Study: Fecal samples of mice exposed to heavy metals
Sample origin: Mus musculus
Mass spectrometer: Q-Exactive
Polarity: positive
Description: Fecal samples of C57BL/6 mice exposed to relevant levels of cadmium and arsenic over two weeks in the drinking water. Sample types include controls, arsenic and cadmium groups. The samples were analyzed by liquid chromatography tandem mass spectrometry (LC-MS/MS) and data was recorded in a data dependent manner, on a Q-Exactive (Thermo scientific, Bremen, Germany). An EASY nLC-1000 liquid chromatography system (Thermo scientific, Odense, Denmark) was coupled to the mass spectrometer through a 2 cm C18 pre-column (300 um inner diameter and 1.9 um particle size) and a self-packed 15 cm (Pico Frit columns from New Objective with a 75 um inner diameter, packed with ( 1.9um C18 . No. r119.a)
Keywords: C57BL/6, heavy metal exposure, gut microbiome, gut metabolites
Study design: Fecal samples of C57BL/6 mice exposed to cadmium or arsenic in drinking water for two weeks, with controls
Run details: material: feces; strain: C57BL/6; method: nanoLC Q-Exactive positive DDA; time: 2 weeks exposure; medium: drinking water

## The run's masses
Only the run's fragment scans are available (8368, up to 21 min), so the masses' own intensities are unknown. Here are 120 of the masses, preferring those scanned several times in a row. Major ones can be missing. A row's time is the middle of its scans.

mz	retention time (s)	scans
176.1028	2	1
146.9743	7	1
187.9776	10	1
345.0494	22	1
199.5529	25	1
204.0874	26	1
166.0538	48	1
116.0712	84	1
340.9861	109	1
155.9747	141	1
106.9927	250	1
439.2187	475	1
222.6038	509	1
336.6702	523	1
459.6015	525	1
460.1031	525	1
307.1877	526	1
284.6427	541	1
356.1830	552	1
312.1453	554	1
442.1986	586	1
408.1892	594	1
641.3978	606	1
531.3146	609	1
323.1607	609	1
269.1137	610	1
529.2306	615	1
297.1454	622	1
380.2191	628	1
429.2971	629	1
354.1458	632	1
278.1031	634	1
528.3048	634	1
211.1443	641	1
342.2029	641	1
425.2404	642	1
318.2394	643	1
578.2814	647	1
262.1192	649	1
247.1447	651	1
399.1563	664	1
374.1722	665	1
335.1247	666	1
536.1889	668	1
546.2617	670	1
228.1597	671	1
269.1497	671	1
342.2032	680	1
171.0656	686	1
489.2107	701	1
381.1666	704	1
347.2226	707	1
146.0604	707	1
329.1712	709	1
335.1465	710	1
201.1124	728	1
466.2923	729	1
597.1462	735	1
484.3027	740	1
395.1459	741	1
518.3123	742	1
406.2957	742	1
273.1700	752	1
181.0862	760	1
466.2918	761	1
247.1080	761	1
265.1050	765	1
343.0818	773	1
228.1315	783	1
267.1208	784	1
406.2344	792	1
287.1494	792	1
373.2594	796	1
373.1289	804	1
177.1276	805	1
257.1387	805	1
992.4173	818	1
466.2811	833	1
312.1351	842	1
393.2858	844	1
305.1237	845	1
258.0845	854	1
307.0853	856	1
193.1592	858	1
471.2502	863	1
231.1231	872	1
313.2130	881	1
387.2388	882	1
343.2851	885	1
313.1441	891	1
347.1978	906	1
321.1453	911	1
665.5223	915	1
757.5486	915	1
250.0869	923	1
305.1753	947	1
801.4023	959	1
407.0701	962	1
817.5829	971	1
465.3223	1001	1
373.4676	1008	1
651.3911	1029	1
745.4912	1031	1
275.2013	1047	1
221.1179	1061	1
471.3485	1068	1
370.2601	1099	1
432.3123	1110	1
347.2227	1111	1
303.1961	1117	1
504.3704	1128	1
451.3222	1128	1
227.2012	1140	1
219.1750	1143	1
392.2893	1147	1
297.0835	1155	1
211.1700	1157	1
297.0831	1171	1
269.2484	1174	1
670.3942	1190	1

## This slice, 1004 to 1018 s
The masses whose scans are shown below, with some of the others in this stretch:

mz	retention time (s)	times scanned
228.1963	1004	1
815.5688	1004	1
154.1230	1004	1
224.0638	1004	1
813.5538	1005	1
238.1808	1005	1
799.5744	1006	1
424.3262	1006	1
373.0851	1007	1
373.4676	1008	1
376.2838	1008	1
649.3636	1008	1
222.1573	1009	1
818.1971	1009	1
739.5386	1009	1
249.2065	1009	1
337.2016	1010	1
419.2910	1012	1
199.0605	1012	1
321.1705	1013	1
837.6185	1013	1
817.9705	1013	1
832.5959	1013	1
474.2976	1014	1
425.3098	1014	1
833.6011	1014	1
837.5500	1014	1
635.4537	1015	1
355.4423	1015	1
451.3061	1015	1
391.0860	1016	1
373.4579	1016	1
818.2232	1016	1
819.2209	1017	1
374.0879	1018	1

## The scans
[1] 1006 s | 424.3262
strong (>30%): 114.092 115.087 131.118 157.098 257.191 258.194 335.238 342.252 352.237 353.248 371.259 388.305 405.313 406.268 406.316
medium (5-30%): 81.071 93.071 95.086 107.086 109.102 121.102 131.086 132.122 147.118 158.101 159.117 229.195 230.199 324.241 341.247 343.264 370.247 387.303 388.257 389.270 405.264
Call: Precursor loses H2O to 406.316, 2 H2O to 388.305. By mass alone: 159.117 C12H15+, 147.118 C11H15+, 131.086 C10H11+, 121.102 C9H13+, 115.087 C5H11N2O+, 114.092 C6H12NO+, 109.102 C8H13+, 107.086 C8H11+, 95.086 C7H11+, 93.071 C7H9+, 81.071 C6H9+. Formula: undetermined. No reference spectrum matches.

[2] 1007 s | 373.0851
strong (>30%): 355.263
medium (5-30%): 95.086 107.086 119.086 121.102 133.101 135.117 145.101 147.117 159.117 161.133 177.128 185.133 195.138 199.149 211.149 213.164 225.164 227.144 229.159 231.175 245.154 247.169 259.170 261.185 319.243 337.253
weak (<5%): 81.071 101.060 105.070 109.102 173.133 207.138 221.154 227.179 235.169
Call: By mass alone: 161.133 C12H17+, 159.117 C12H15+, 147.117 C11H15+, 145.101 C11H13+, 135.117 C10H15+, 133.101 C10H13+, 121.102 C9H13+, 119.086 C9H11+, 107.086 C8H11+, 95.086 C7H11+. Formula: undetermined. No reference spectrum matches.

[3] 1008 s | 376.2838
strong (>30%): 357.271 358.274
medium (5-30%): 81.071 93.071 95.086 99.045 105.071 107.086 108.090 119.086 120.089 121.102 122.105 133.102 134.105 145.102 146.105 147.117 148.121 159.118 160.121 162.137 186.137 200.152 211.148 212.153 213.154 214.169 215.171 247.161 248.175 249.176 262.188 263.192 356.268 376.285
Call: Precursor loses H2O to 358.274. By mass alone: 159.118 C12H15+, 147.117 C11H15+, 145.102 C11H13+, 133.102 C10H13+, 121.102 C9H13+, 119.086 C9H11+, 107.086 C8H11+, 105.071 C8H9+, 99.045 C5H7O2+, 95.086 C7H11+, 93.071 C7H9+, 81.071 C6H9+. Formula: undetermined. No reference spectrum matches.

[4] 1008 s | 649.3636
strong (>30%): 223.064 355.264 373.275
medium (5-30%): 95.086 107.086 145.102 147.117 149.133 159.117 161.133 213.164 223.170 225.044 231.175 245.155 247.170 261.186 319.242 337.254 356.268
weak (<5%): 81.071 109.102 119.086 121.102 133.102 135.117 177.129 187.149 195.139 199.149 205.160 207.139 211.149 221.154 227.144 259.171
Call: By mass alone: 161.133 C12H17+, 159.117 C12H15+, 149.133 C11H17+, 147.117 C11H15+, 145.102 C11H13+, 107.086 C8H11+, 95.086 C7H11+. Formula candidates: C32H57O11S+ 0.10. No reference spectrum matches.

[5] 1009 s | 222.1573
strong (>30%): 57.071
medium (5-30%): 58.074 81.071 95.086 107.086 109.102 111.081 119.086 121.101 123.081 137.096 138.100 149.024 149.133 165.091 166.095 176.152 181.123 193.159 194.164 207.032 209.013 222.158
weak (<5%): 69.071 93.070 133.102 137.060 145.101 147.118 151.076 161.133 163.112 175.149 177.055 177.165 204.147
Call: Best ion formula, uncertain: C14H21O2+. What was isolated is the M+1 isotope of that ion.

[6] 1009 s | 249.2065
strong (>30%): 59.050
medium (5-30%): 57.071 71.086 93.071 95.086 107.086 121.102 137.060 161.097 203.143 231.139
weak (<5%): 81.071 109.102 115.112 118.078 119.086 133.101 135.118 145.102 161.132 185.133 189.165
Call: Ion C13H29O4+, likely [M+H]+ of C13H28O4; structure open. Likely class: Organooxygen compounds.
Fragment ions: 57.071 C4H9+ | 59.050 C3H7O+ | 71.086 C5H11+ | 93.071 C7H9+ | 95.086 C7H11+ | 107.086 C8H11+ | 119.086 C9H11+ | 121.102 C9H13+ | 133.101 C10H13+

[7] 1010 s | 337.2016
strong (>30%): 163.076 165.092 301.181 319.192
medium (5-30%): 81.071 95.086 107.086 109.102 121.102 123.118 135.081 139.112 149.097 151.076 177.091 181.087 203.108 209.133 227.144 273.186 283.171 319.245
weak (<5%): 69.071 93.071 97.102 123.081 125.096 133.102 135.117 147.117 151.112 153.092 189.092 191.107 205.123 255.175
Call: The ion is C19H29O5+.
Fragment ions: 69.071 C5H9+ | 81.071 C6H9+ | 93.071 C7H9+ | 95.086 C7H11+ | 107.086 C8H11+ | 109.102 C8H13+ | 121.102 C9H13+ | 123.081 C8H11O+ | 123.118 C9H15+ | 125.096 C8H13O+ | 135.081 C9H11O+ | 139.112 C9H15O+ | 147.117 C11H15+ | 149.097 C10H13O+ | 151.076 C9H11O2+ | 163.076 C10H11O2+ | 165.092 C10H13O2+ | 177.091 C11H13O2+ | 181.087 C10H13O3+ | 189.092 C12H13O2+ | 203.108 C13H15O2+ | 205.123 C13H17O2+ | 209.133 C16H17+ | 227.144 C16H19O+ | 255.175 C18H23O+ | 273.186 C18H25O2+ (loss of CH2O2 + H2O) | 283.171 C19H23O2+ (loss of 3 H2O) | 301.181 C19H25O3+ (loss of 2 H2O) | 319.192 C19H27O4+ (loss of H2O)

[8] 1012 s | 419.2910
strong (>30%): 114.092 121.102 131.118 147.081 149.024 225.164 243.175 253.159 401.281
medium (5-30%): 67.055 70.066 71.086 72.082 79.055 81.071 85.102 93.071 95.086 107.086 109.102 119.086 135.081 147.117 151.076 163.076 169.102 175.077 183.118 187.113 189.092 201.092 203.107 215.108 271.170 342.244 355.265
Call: The ion is C24H39N2O4+.
Fragment ions: 67.055 C5H7+ | 70.066 C4H8N+ | 71.086 C5H11+ | 72.082 C4H10N+ | 79.055 C6H7+ | 81.071 C6H9+ | 85.102 C6H13+ | 93.071 C7H9+ | 95.086 C7H11+ | 107.086 C8H11+ | 109.102 C8H13+ | 114.092 C6H12NO+ | 119.086 C9H11+ | 121.102 C9H13+ | 131.118 C6H15N2O+ | 135.081 C9H11O+ | 147.081 C10H11O+ | 147.117 C11H15+ | 149.024 C8H5O3+ | 151.076 C9H11O2+ | 163.076 C10H11O2+ | 169.102 C13H13+ | 175.077 C11H11O2+ | 183.118 C14H15+ | 187.113 C13H15O+ | 189.092 C12H13O2+ | 201.092 C13H13O2+ | 203.107 C13H15O2+ | 215.108 C14H15O2+ | 225.164 C17H21+ | 243.175 C17H23O+ | 271.170 C18H23O2+ | 342.244 C22H32NO2+ (loss of C2H7NO2) | 401.281 C24H37N2O3+ (loss of H2O)

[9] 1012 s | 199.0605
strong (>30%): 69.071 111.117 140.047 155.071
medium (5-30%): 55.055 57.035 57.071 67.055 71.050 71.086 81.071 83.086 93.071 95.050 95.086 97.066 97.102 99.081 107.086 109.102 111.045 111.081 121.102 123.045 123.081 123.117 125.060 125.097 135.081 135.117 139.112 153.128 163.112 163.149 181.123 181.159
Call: Ion C9H11O5+, likely [M+H]+ of C9H10O5; structure open.
Structure candidates for C9H10O5 [M+H]+, most likely first: 0.28 Syringic acid, COc1cc(C(=O)O)cc(OC)c1O | 0.13 3-Hydroxy-4,5-dimethoxybenzoic acid, COc1cc(C(=O)O)cc(O)c1OC | 0.59 none of these
Fragment ions: 55.055 C4H7+ | 57.035 C3H5O+ | 67.055 C5H7+ | 69.071 C5H9+ | 71.050 C4H7O+ | 81.071 C6H9+ | 83.086 C6H11+ | 93.071 C7H9+ | 95.050 C6H7O+ | 97.066 C6H9O+ | 99.081 C6H11O+ (loss of C3O4) | 111.045 C6H7O2+ (loss of C3H4O3) | 111.081 C7H11O+ (loss of C2O4) | 123.045 C7H7O2+ (loss of C2H4O3) | 125.060 C7H9O2+ (loss of C2H2O3) | 140.047 C7H8O3+• | 155.071 C8H11O3+ (loss of CO2)

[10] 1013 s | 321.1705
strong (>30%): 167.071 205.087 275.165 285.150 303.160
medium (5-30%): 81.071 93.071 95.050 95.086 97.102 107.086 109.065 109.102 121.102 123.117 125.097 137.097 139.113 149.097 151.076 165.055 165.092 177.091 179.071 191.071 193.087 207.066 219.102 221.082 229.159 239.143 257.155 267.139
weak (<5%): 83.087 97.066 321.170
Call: The ion is C18H25O5+.
Fragment ions: 81.071 C6H9+ | 83.087 C6H11+ | 93.071 C7H9+ | 95.050 C6H7O+ | 95.086 C7H11+ | 97.066 C6H9O+ | 97.102 C7H13+ | 107.086 C8H11+ | 109.065 C7H9O+ | 109.102 C8H13+ | 121.102 C9H13+ | 123.117 C9H15+ | 125.097 C8H13O+ | 137.097 C9H13O+ | 139.113 C9H15O+ | 149.097 C10H13O+ | 151.076 C9H11O2+ | 165.055 C9H9O3+ | 165.092 C10H13O2+ | 167.071 C9H11O3+ | 177.091 C11H13O2+ | 179.071 C10H11O3+ | 191.071 C11H11O3+ | 193.087 C11H13O3+ | 205.087 C12H13O3+ | 207.066 C11H11O4+ | 219.102 C13H15O3+ | 221.082 C12H13O4+ | 229.159 C16H21O+ (loss of C2H4O4) | 257.155 C17H21O2+ (loss of CH2O2 + H2O) | 267.139 C18H19O2+ (loss of 3 H2O) | 275.165 C17H23O3+ (loss of CH2O2) | 285.150 C18H21O3+ (loss of 2 H2O) | 303.160 C18H23O4+ (loss of H2O) | 321.170 precursor

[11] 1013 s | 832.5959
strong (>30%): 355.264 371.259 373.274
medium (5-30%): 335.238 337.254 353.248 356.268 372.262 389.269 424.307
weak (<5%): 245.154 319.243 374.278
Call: Best ion formula, uncertain: C48H82NO10+.
Fragment ions: 335.238 C24H31O+ | 337.254 C24H33O+ | 353.248 C24H33O2+ | 355.264 C24H35O2+ | 371.259 C24H35O3+ | 373.274 C24H37O3+ | 389.269 C24H37O4+ | 424.307 C24H42NO5+

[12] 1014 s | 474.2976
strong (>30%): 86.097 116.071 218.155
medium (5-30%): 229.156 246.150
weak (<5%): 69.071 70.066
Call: The ion is C26H40N3O5+. Likely class: Carboxylic acids and derivatives.
Fragment ions: 70.066 C4H8N+ | 86.097 C5H12N+ | 116.071 C5H10NO2+ | 218.155 C14H20NO+ | 229.156 C11H21N2O3+ | 246.150 C15H20NO2+

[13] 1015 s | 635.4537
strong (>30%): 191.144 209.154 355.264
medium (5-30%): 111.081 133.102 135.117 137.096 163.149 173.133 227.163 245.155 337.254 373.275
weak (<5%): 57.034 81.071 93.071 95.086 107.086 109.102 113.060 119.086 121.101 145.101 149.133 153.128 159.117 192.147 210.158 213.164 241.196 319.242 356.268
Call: Best ion formula, uncertain: C37H63O8+.
Fragment ions: 57.034 C3H5O+ | 109.102 C8H13+ | 111.081 C7H11O+ | 133.102 C10H13+ | 135.117 C10H15+ | 137.096 C9H13O+ | 163.149 C12H19+ | 173.133 C13H17+ | 191.144 C13H19O+ | 209.154 C13H21O2+ | 245.155 C16H21O2+ | 337.254 C24H33O+ | 355.264 C24H35O2+ | 373.275 C24H37O3+

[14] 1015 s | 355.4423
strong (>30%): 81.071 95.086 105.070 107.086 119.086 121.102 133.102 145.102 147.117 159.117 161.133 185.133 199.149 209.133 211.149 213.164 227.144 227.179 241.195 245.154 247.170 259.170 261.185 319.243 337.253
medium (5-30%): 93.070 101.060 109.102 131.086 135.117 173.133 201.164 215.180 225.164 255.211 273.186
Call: By mass alone: 147.117 C11H15+, 145.102 C11H13+, 135.117 C10H15+, 133.102 C10H13+, 131.086 C10H11+, 121.102 C9H13+, 119.086 C9H11+, 109.102 C8H13+, 107.086 C8H11+, 105.070 C8H9+, 101.060 C5H9O2+, 95.086 C7H11+, 93.070 C7H9+, 81.071 C6H9+. Formula: undetermined. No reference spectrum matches.

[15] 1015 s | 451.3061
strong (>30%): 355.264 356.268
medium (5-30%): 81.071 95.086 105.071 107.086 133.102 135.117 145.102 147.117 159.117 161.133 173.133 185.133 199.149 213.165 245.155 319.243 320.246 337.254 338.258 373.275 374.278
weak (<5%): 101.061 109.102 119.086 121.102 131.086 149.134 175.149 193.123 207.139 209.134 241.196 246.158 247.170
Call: Ion C26H43O6+, likely [M+H]+ of C26H42O6; structure open. Likely class: Steroids and steroid derivatives.
Fragment ions: 81.071 C6H9+ | 95.086 C7H11+ | 101.061 C5H9O2+ | 105.071 C8H9+ | 107.086 C8H11+ | 109.102 C8H13+ | 119.086 C9H11+ | 121.102 C9H13+ | 131.086 C10H11+ | 133.102 C10H13+ | 135.117 C10H15+ | 145.102 C11H13+ | 147.117 C11H15+ | 159.117 C12H15+ | 161.133 C12H17+ | 173.133 C13H17+ | 175.149 C13H19+ | 185.133 C14H17+ | 193.123 C12H17O2+ | 199.149 C15H19+ | 207.139 C13H19O2+ | 209.134 C16H17+ | 213.165 C16H21+ | 245.155 C16H21O2+ | 247.170 C16H23O2+ | 319.243 C24H31+ | 337.254 C24H33O+ | 355.264 C24H35O2+ | 373.275 C24H37O3+ (loss of C2H6O3)

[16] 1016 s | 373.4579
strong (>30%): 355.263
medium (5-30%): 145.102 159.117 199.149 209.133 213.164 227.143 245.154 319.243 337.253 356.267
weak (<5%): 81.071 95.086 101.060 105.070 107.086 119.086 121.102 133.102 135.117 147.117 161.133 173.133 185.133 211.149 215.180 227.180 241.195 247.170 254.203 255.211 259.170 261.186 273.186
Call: By mass alone: 159.117 C12H15+, 145.102 C11H13+. Formula: undetermined. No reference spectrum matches.

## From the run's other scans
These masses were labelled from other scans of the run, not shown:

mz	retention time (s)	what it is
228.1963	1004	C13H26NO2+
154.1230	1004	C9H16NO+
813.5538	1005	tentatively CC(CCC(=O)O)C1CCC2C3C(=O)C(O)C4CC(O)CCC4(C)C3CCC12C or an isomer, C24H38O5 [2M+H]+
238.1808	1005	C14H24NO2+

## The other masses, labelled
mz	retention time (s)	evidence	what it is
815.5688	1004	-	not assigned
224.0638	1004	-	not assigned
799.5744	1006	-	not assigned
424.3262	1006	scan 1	not assigned
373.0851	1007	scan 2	not assigned
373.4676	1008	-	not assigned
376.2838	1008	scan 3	not assigned
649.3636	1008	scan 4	not assigned
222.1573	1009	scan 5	perhaps an isotope peak of C14H21O2+
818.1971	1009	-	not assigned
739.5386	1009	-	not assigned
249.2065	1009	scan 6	probably C13H28O4 [M+H]+
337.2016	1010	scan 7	C19H29O5+
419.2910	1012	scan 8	C24H39N2O4+
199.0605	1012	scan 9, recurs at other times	probably C9H10O5 [M+H]+ (perhaps background, or a peak's tail)
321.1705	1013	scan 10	C18H25O5+
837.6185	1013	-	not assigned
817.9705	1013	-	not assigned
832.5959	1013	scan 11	tentatively C48H82NO10+
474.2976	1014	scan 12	C26H40N3O5+
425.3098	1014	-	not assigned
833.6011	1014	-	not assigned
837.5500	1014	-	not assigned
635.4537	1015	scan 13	tentatively C37H63O8+
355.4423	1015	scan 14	not assigned
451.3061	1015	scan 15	probably C26H42O6 [M+H]+
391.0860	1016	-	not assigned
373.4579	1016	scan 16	not assigned
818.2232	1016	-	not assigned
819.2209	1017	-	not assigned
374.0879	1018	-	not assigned